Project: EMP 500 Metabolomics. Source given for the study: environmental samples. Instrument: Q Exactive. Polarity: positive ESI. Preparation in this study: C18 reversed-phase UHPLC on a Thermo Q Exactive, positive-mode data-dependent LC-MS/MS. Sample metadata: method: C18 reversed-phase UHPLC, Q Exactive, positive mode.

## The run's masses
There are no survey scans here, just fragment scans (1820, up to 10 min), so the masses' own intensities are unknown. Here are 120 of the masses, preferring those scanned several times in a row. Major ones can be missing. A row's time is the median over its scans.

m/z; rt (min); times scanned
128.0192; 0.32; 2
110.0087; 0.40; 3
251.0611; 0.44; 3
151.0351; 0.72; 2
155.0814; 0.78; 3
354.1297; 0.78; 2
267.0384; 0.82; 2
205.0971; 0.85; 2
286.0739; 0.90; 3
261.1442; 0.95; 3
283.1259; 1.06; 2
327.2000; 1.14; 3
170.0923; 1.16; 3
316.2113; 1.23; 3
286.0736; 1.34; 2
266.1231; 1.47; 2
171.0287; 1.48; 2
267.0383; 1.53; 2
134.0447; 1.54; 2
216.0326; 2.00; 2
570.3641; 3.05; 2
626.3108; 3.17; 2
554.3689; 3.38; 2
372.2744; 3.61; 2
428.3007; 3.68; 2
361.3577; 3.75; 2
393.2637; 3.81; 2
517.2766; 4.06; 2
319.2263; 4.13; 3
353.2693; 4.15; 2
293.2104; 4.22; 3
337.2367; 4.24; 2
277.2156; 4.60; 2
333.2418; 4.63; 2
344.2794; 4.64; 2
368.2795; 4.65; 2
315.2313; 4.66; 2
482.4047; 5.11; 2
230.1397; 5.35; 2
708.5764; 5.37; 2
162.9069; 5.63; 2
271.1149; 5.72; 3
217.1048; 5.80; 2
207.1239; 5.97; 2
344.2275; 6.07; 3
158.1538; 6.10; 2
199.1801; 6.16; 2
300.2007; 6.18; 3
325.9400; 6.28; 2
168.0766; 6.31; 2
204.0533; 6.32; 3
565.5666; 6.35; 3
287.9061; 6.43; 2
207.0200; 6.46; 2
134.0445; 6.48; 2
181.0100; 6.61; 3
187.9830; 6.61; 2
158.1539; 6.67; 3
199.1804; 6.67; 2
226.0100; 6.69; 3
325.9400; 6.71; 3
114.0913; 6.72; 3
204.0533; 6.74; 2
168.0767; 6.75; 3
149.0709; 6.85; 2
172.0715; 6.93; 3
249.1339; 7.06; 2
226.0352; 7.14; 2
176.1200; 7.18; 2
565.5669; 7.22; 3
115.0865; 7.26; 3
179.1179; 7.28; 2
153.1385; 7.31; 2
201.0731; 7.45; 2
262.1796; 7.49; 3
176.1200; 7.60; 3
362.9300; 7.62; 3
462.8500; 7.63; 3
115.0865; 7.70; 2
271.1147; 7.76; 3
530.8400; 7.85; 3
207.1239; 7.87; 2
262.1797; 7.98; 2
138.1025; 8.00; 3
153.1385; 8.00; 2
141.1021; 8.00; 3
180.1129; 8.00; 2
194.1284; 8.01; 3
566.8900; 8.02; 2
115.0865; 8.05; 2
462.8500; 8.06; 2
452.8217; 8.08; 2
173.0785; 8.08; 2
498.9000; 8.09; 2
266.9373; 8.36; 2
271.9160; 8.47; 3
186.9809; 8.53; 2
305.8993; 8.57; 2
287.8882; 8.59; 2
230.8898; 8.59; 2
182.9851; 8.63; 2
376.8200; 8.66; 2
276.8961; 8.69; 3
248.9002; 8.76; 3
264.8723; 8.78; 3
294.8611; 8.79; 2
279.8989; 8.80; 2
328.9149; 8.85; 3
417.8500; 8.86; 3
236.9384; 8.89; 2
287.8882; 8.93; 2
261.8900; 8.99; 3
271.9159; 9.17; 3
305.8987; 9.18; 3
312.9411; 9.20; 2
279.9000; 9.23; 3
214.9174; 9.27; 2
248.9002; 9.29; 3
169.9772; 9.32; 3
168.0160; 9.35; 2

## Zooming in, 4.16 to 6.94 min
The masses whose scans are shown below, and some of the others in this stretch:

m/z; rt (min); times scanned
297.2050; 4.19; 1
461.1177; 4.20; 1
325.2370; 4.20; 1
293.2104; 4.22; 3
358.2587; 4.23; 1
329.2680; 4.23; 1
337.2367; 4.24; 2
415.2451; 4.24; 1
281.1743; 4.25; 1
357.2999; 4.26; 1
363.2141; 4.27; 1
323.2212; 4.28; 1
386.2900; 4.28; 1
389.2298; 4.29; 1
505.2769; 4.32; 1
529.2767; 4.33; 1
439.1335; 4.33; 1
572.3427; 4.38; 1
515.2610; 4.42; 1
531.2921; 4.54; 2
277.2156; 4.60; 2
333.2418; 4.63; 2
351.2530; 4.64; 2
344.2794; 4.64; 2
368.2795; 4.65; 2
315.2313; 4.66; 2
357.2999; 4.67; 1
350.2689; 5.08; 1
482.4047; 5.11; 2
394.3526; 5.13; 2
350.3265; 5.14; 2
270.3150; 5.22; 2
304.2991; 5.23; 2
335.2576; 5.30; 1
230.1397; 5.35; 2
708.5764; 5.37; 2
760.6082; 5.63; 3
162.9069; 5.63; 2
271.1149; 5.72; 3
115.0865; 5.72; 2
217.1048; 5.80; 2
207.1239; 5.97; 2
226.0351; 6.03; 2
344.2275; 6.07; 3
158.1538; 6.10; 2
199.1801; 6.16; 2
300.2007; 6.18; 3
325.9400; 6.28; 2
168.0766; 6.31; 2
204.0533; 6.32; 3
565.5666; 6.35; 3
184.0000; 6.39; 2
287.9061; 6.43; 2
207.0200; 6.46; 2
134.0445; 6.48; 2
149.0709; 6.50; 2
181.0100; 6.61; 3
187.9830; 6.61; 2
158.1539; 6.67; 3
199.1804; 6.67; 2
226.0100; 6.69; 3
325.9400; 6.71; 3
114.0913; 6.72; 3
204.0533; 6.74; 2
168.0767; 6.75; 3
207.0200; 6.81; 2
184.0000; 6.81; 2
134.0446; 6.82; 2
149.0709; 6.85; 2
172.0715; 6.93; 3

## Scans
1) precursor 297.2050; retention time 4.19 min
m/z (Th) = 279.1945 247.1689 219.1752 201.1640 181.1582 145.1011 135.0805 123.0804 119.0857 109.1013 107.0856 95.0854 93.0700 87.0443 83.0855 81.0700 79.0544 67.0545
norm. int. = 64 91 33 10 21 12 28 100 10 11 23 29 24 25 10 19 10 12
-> Ion formula C17H29O4+; adduct and structure open.
Fragment ions:
m/z 279.1945 C17H27O3+ (loss of H2O)
m/z 247.1689 C16H23O2+
m/z 219.1752 C15H23O+ (loss of C2H6O3)
m/z 201.1640 C15H21+
m/z 181.1582 C12H21O+
m/z 145.1011 C11H13+
m/z 135.0805 C9H11O+
m/z 123.0804 C8H11O+
m/z 119.0857 C9H11+
m/z 109.1013 C8H13+
m/z 107.0856 C8H11+
m/z 95.0854 C7H11+
m/z 93.0700 C7H9+
m/z 87.0443 C4H7O2+
m/z 83.0855 C6H11+
m/z 81.0700 C6H9+
m/z 79.0544 C6H7+
m/z 67.0545 C5H7+

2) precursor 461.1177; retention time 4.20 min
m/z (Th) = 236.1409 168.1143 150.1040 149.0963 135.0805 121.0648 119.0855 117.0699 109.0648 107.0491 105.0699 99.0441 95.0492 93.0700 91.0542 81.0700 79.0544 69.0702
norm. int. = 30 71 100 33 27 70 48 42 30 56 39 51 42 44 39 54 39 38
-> Small ions: 149.0963 C10H13O+, 135.0805 C9H11O+, 121.0648 C8H9O+, 119.0855 C9H11+, 117.0699 C9H9+, 109.0648 C7H9O+, 107.0491 C7H7O+, 105.0699 C8H9+, 99.0441 C5H7O2+, 95.0492 C6H7O+, 93.0700 C7H9+, 91.0542 C7H7+, 81.0700 C6H9+, 79.0544 C6H7+, 69.0702 C5H9+. Commonly read as 91.0542 (benzyl or tropylium), though other structures fit. Tentative formulas, best first: C21H21N2O10+ 0.19. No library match.

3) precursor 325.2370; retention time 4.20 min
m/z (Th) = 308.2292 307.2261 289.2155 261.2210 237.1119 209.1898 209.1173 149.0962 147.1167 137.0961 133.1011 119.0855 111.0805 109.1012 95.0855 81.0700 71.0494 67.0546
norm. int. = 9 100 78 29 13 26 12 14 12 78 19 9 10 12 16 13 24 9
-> Ion C19H33O4+, likely [M+H]+ of C19H32O4; structure open.
Fragment ions:
m/z 307.2261 C19H31O3+ (loss of H2O)
m/z 289.2155 C19H29O2+ (loss of 2 H2O)
m/z 261.2210 C18H29O+ (loss of CH2O2 + H2O)
m/z 209.1898 C14H25O+
m/z 209.1173 C12H17O3+
m/z 149.0962 C10H13O+
m/z 147.1167 C11H15+
m/z 137.0961 C9H13O+
m/z 133.1011 C10H13+
m/z 119.0855 C9H11+
m/z 111.0805 C7H11O+
m/z 109.1012 C8H13+
m/z 95.0855 C7H11+
m/z 81.0700 C6H9+
m/z 71.0494 C4H7O+
m/z 67.0546 C5H7+

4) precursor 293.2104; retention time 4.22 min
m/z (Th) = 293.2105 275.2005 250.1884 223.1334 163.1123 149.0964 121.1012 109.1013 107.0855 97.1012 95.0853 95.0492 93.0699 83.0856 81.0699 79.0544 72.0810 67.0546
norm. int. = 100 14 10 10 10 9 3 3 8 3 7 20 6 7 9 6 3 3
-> Ion formula C18H29O3+; adduct and structure open.
Fragment ions:
m/z 293.2105 C18H29O3+ (precursor)
m/z 275.2005 C18H27O2+ (loss of H2O)
m/z 223.1334 C13H19O3+ (loss of C5H10)
m/z 163.1123 C11H15O+
m/z 149.0964 C10H13O+
m/z 121.1012 C9H13+
m/z 109.1013 C8H13+
m/z 107.0855 C8H11+
m/z 97.1012 C7H13+
m/z 95.0853 C7H11+
m/z 95.0492 C6H7O+
m/z 93.0699 C7H9+
m/z 83.0856 C6H11+
m/z 81.0699 C6H9+
m/z 79.0544 C6H7+
m/z 67.0546 C5H7+

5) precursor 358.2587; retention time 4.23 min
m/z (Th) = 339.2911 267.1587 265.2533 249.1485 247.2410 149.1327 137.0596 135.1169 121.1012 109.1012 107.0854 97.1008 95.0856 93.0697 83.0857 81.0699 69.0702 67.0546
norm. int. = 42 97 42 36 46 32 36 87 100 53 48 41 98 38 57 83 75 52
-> Ion formula probably C19H36NO5+. This scan alone may not settle the call.
Fragment ions:
m/z 265.2533 C18H33O+ (loss of CH3NO4)
m/z 247.2410 C18H31+
m/z 149.1327 C11H17+
m/z 137.0596 C8H9O2+
m/z 135.1169 C10H15+
m/z 121.1012 C9H13+
m/z 109.1012 C8H13+
m/z 107.0854 C8H11+
m/z 97.1008 C7H13+
m/z 95.0856 C7H11+
m/z 93.0697 C7H9+
m/z 83.0857 C6H11+
m/z 81.0699 C6H9+
m/z 69.0702 C5H9+
m/z 67.0546 C5H7+

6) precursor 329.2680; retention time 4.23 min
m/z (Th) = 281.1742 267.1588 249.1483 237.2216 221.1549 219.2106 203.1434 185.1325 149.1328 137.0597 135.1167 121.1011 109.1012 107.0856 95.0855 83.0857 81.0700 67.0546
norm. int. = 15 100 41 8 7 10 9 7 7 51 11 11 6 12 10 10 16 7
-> Ion formula probably C19H37O4+. Some main peaks are unassigned, so the spectrum may be mixed.

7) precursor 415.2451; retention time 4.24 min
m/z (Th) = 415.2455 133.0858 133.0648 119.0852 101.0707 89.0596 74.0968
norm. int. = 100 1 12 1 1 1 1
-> Small ions: 119.0852 C9H11+, 89.0596 C4H9O2+. Tentative formulas, best first: C20H35N2O7+ 0.13. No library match.

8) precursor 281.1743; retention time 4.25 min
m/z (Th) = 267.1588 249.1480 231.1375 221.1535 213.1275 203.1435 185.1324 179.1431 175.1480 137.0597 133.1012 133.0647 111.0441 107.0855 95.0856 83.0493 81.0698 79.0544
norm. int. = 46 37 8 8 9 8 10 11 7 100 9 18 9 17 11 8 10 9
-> Ion C16H25O4+, likely [M+H]+ of C16H24O4; structure open.
Fragment ions:
m/z 267.1588 C15H23O4+ (loss of CH2)
m/z 249.1480 C15H21O3+ (loss of CH4O)
m/z 231.1375 C15H19O2+
m/z 221.1535 C14H21O2+ (loss of C2H4O2)
m/z 213.1275 C15H17O+
m/z 203.1435 C14H19O+ (loss of C2H6O3)
m/z 185.1324 C14H17+
m/z 179.1431 C12H19O+
m/z 175.1480 C13H19+
m/z 137.0597 C8H9O2+
m/z 133.1012 C10H13+
m/z 133.0647 C9H9O+
m/z 111.0441 C6H7O2+
m/z 107.0855 C8H11+
m/z 95.0856 C7H11+
m/z 83.0493 C5H7O+
m/z 81.0698 C6H9+
m/z 79.0544 C6H7+

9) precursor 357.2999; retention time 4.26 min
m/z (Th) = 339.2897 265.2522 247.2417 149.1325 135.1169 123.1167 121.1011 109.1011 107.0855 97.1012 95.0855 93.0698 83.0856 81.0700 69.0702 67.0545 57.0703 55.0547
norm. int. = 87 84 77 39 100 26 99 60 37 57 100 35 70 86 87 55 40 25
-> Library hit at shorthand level: MG 18:1 | C21H40O4 | [M+H]+.
Fragment ions:
m/z 339.2897 C21H39O3+ (loss of H2O)
m/z 265.2522 C18H33O+ (loss of C3H8O3)
m/z 247.2417 C18H31+
m/z 149.1325 C11H17+
m/z 135.1169 C10H15+
m/z 123.1167 C9H15+
m/z 121.1011 C9H13+
m/z 109.1011 C8H13+
m/z 107.0855 C8H11+
m/z 97.1012 C7H13+
m/z 95.0855 C7H11+
m/z 93.0698 C7H9+
m/z 83.0856 C6H11+
m/z 81.0700 C6H9+
m/z 69.0702 C5H9+
m/z 67.0545 C5H7+
m/z 57.0703 C4H9+
m/z 55.0547 C4H7+

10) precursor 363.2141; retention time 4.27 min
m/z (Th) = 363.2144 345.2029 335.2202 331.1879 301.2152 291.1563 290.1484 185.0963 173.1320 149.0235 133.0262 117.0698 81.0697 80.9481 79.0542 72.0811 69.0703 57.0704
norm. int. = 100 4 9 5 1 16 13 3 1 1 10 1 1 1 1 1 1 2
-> Ion C19H32NaO5+, likely [M+Na]+ of C19H32O5; structure open.
Fragment ions:
m/z 363.2144 C19H32NaO5+ (precursor)
m/z 345.2029 C19H30NaO4+ (loss of H2O)
m/z 335.2202 C18H32NaO4+ (loss of CO)
m/z 331.1879 C18H28NaO4+ (loss of CH4O)
m/z 301.2152 C18H30NaO2+ (loss of CH2O3)
m/z 291.1563 C15H24NaO4+ (loss of C4H8O)
m/z 290.1484 C15H23NaO4+•
m/z 185.0963 C13H13O+
m/z 173.1320 C13H17+
m/z 149.0235 C8H5O3+
m/z 133.0262 C6H6NaO2+
m/z 117.0698 C9H9+
m/z 81.0697 C6H9+
m/z 79.0542 C6H7+
m/z 69.0703 C5H9+
m/z 57.0704 C4H9+

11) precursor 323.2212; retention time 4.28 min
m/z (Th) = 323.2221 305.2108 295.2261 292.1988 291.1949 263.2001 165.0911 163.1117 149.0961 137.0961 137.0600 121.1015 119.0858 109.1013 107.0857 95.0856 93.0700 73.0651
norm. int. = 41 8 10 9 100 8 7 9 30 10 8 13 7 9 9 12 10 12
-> Ion formula C19H31O4+; adduct and structure open. This scan alone may not settle the call.
Fragment ions:
m/z 323.2221 C19H31O4+ (precursor)
m/z 305.2108 C19H29O3+ (loss of H2O)
m/z 295.2261 C18H31O3+ (loss of CO)
m/z 291.1949 C18H27O3+ (loss of CH4O)
m/z 263.2001 C17H27O2+ (loss of C2H4O2)
m/z 165.0911 C10H13O2+
m/z 163.1117 C11H15O+
m/z 149.0961 C10H13O+
m/z 137.0961 C9H13O+
m/z 137.0600 C8H9O2+
m/z 121.1015 C9H13+
m/z 119.0858 C9H11+
m/z 109.1013 C8H13+
m/z 107.0857 C8H11+
m/z 95.0856 C7H11+
m/z 93.0700 C7H9+
m/z 73.0651 C4H9O+

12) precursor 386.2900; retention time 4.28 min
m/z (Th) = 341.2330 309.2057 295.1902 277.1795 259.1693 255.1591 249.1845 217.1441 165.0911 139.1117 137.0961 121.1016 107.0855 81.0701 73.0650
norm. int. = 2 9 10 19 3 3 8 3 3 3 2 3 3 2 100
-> Ion formula probably C21H40NO5+.
Fragment ions:
m/z 309.2057 C18H29O4+
m/z 73.0650 C4H9O+

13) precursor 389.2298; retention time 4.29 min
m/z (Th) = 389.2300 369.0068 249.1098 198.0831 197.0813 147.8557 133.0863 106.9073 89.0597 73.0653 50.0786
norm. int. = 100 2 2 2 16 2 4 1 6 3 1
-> Ion formula probably C21H34NaO5+.
Fragment ions:
m/z 389.2300 C21H34NaO5+ (precursor)
m/z 249.1098 C12H18NaO4+
m/z 197.0813 C10H13O4+
m/z 73.0653 C4H9O+
Candidates for C21H34O5 [M+Na]+, with the chance of each:
tetradecyl 3,4,5-trihydroxybenzoate, CCCCCCCCCCCCCCOC(=O)c1cc(O)c(O)c(O)c1: 22%
other: 78%

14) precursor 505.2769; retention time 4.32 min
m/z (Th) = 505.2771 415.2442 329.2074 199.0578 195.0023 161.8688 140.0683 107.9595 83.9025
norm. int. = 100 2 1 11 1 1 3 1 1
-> Ion C26H42NaO8+, likely [M+Na]+ of C26H42O8; structure open.
Fragment ions:
m/z 505.2771 C26H42NaO8+ (precursor)
m/z 415.2442 C23H36NaO5+ (loss of C3H6O3)
m/z 329.2074 C19H30NaO3+
m/z 199.0578 C7H12NaO5+

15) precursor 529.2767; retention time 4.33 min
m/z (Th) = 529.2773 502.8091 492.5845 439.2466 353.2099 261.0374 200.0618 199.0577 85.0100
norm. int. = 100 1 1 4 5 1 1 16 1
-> Ion formula probably C28H42NaO8+.
Fragment ions:
m/z 529.2773 C28H42NaO8+ (precursor)
m/z 261.0374 C11H10NaO6+
m/z 199.0577 C7H12NaO5+
Candidates for C28H42O8 [M+Na]+, with the chance of each:
Sordarin-1-methyl ester, COC(=O)C12C(C(C)C)=CC3CC1(C=O)C1CCC(C)C1CC32COC1OC(C)C(OC)C(O)C1O: 12%
other: 88%

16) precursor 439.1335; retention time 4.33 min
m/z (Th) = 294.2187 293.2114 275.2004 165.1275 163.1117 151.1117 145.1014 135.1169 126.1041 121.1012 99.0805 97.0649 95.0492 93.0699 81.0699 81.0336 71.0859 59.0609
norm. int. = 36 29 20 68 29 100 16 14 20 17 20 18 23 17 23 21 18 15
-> Small ions: 165.1275 C11H17O+, 151.1117 C10H15O+, 145.1014 C11H13+, 135.1169 C10H15+, 121.1012 C9H13+, 99.0805 C6H11O+, 97.0649 C6H9O+, 95.0492 C6H7O+, 93.0699 C7H9+, 81.0699 C6H9+, 81.0336 C5H5O+, 71.0859 C5H11+, 59.0609 C2H7N2+. Formula: undetermined. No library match.

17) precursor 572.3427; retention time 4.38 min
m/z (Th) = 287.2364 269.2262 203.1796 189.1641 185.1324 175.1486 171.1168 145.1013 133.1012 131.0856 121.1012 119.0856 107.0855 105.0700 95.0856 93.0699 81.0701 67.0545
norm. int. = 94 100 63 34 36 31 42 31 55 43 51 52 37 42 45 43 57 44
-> Ion C29H50NO10+, likely [M+NH4]+ of C29H46O10; structure open.
Fragment ions:
m/z 287.2364 C20H31O+
m/z 269.2262 C20H29+
m/z 203.1796 C15H23+
m/z 189.1641 C14H21+
m/z 185.1324 C14H17+
m/z 175.1486 C13H19+
m/z 171.1168 C13H15+
m/z 145.1013 C11H13+
m/z 133.1012 C10H13+
m/z 131.0856 C10H11+
m/z 121.1012 C9H13+
m/z 119.0856 C9H11+
m/z 107.0855 C8H11+
m/z 105.0700 C8H9+
m/z 95.0856 C7H11+
m/z 93.0699 C7H9+
m/z 81.0701 C6H9+
m/z 67.0545 C5H7+

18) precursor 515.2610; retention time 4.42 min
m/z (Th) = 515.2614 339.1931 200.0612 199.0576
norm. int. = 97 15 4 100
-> Ion C27H40NaO8+, likely [M+Na]+ of C27H40O8; structure open.
Fragment ions:
m/z 515.2614 C27H40NaO8+ (precursor)
m/z 339.1931 C20H28NaO3+
m/z 199.0576 C7H12NaO5+

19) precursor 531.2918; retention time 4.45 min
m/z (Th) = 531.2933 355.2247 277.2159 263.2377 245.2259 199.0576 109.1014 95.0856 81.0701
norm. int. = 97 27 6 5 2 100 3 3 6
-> Ion C28H44NaO8+, likely [M+Na]+ of C28H44O8; structure open.
Fragment ions:
m/z 531.2933 C28H44NaO8+ (precursor)
m/z 355.2247 C21H32NaO3+
m/z 277.2159 C18H29O2+
m/z 263.2377 C18H31O+
m/z 199.0576 C7H12NaO5+
m/z 81.0701 C6H9+

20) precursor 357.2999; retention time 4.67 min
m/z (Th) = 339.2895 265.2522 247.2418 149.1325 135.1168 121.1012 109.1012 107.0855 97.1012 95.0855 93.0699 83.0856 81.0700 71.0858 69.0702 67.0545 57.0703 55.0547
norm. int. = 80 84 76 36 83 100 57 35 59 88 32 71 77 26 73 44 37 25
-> Ion formula C21H41O4+; adduct and structure open. Likely class: Glycerolipids.
Fragment ions:
m/z 339.2895 C21H39O3+ (loss of H2O)
m/z 265.2522 C18H33O+ (loss of C3H8O3)
m/z 247.2418 C18H31+
m/z 149.1325 C11H17+
m/z 135.1168 C10H15+
m/z 121.1012 C9H13+
m/z 109.1012 C8H13+
m/z 107.0855 C8H11+
m/z 97.1012 C7H13+
m/z 95.0855 C7H11+
m/z 93.0699 C7H9+
m/z 83.0856 C6H11+
m/z 81.0700 C6H9+
m/z 71.0858 C5H11+
m/z 69.0702 C5H9+
m/z 67.0545 C5H7+
m/z 57.0703 C4H9+
m/z 55.0547 C4H7+

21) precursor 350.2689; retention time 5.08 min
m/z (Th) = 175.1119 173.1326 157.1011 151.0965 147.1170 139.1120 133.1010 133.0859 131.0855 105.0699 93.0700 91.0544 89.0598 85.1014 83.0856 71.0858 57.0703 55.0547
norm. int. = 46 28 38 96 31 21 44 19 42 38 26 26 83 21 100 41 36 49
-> Ion C21H36NO3+, likely [M+NH4]+ of C21H32O3; structure open.
Fragment ions:
m/z 175.1119 C12H15O+
m/z 173.1326 C13H17+
m/z 157.1011 C12H13+
m/z 147.1170 C11H15+
m/z 139.1120 C9H15O+
m/z 133.1010 C10H13+
m/z 131.0855 C10H11+
m/z 105.0699 C8H9+
m/z 93.0700 C7H9+
m/z 91.0544 C7H7+
m/z 85.1014 C6H13+
m/z 83.0856 C6H11+
m/z 71.0858 C5H11+
m/z 57.0703 C4H9+
m/z 55.0547 C4H7+

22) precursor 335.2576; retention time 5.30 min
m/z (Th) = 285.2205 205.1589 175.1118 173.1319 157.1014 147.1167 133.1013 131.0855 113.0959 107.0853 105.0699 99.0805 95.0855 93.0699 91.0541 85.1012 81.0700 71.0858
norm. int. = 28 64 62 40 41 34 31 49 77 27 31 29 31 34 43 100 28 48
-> Level 3: related to FA 20:4, with +CH2O (+30.0106 Da). That gives C21H34O3 ([M+H]+). Treat the relationship as a lead only.
Fragment ions:
m/z 205.1589 C14H21O+
m/z 175.1118 C12H15O+
m/z 173.1319 C13H17+
m/z 157.1014 C12H13+
m/z 147.1167 C11H15+
m/z 133.1013 C10H13+
m/z 131.0855 C10H11+
m/z 113.0959 C7H13O+
m/z 107.0853 C8H11+
m/z 105.0699 C8H9+
m/z 99.0805 C6H11O+
m/z 95.0855 C7H11+
m/z 93.0699 C7H9+
m/z 91.0541 C7H7+
m/z 85.1012 C6H13+
m/z 81.0700 C6H9+
m/z 71.0858 C5H11+

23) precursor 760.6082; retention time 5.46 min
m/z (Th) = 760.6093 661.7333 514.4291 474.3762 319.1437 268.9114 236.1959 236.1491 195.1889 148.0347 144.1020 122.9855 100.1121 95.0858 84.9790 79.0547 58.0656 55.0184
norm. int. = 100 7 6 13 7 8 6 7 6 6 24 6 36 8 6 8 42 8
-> DGTS 36:4, C46H81NO7, [M+H]+; DGTS or DGTA betaine lipid by its class-specific fragments. Sum composition; the individual chains are not resolved.
Fragment ions:
m/z 760.6093 C46H82NO7+ (precursor)
m/z 236.1491 C10H22NO5+
m/z 144.1020 C7H14NO2+
m/z 100.1121 C6H14N+
m/z 95.0858 C7H11+
m/z 79.0547 C6H7+
m/z 58.0656 C3H8N+
m/z 55.0184 C3H3O+

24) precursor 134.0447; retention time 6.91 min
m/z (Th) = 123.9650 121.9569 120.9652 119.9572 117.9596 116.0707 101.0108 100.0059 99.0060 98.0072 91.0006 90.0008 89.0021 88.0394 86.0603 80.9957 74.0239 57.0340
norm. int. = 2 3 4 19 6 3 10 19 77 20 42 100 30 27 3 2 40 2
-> Ion formula C4H8NO4+; adduct and structure open. Some main peaks are unassigned, so the spectrum may be mixed.

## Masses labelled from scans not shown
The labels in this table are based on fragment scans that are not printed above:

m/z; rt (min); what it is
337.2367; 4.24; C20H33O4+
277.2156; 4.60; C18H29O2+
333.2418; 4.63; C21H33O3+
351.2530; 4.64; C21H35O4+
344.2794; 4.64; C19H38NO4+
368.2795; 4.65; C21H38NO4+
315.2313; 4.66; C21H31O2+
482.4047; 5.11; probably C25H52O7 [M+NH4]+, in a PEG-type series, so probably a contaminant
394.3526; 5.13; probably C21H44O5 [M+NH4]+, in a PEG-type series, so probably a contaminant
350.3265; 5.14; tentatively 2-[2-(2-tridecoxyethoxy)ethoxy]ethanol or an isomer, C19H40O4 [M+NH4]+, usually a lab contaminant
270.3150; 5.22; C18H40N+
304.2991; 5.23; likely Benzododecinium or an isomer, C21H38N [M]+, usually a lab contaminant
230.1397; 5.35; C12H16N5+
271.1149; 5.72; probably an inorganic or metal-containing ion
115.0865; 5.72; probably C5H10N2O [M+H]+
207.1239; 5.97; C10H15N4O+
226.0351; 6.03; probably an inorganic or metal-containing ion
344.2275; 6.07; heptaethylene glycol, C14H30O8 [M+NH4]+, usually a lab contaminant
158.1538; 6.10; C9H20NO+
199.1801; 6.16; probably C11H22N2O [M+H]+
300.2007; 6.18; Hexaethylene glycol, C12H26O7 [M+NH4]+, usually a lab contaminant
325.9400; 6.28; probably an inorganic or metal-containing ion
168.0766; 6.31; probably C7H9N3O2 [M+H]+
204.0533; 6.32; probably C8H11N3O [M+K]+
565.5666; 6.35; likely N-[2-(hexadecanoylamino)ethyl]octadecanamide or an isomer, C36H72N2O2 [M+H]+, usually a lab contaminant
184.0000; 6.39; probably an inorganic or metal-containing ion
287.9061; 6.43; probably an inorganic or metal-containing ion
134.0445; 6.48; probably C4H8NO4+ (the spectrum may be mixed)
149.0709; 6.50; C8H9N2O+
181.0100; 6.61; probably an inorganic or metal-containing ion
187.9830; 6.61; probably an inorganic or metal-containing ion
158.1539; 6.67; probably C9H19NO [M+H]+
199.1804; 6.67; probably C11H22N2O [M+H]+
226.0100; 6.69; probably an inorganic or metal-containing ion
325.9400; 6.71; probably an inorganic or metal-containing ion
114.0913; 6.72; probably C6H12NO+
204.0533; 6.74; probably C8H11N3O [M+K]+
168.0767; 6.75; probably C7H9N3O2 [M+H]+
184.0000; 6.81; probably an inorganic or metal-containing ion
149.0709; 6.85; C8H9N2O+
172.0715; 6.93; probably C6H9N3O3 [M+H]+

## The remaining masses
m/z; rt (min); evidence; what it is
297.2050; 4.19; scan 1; C17H29O4+
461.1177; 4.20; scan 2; no label
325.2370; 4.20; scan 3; probably C19H32O4 [M+H]+
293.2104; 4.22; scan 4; C18H29O3+
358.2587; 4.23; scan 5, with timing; probably [M+NH4]+ of the molecule that gives 363.2141 (C19H32O5)
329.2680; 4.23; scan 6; tentatively C19H37O4+ (the spectrum may be mixed)
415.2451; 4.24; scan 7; no label
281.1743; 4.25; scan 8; probably C16H24O4 [M+H]+
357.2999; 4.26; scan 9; putatively MG 18:1, C21H40O4 [M+H]+
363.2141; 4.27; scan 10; probably C19H32O5 [M+Na]+
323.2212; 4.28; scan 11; probably C19H31O4+
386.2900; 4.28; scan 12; tentatively C21H40NO5+
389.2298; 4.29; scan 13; tentatively C21H34NaO5+
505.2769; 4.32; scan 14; probably C26H42O8 [M+Na]+
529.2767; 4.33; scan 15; tentatively C28H42NaO8+
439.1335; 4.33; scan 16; no label
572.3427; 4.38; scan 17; probably C29H46O10 [M+NH4]+
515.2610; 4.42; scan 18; probably C27H40O8 [M+Na]+
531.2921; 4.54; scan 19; probably C28H44O8 [M+Na]+
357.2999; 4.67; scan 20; C21H41O4+
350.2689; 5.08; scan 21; probably C21H32O3 [M+NH4]+
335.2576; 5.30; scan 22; probably C21H34O3 [M+H]+
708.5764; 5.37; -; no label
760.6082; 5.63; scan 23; DGTS 36:4, C46H81NO7 [M+H]+
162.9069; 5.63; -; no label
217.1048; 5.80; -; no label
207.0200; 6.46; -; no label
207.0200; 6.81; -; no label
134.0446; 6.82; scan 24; probably C4H8NO4+ (the spectrum may be mixed)

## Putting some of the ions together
- At 4.27 min, 2 masses probably come from one molecule, C19H32O5: 363.2141 [M+Na]+ and 358.2587 [M+NH4]+.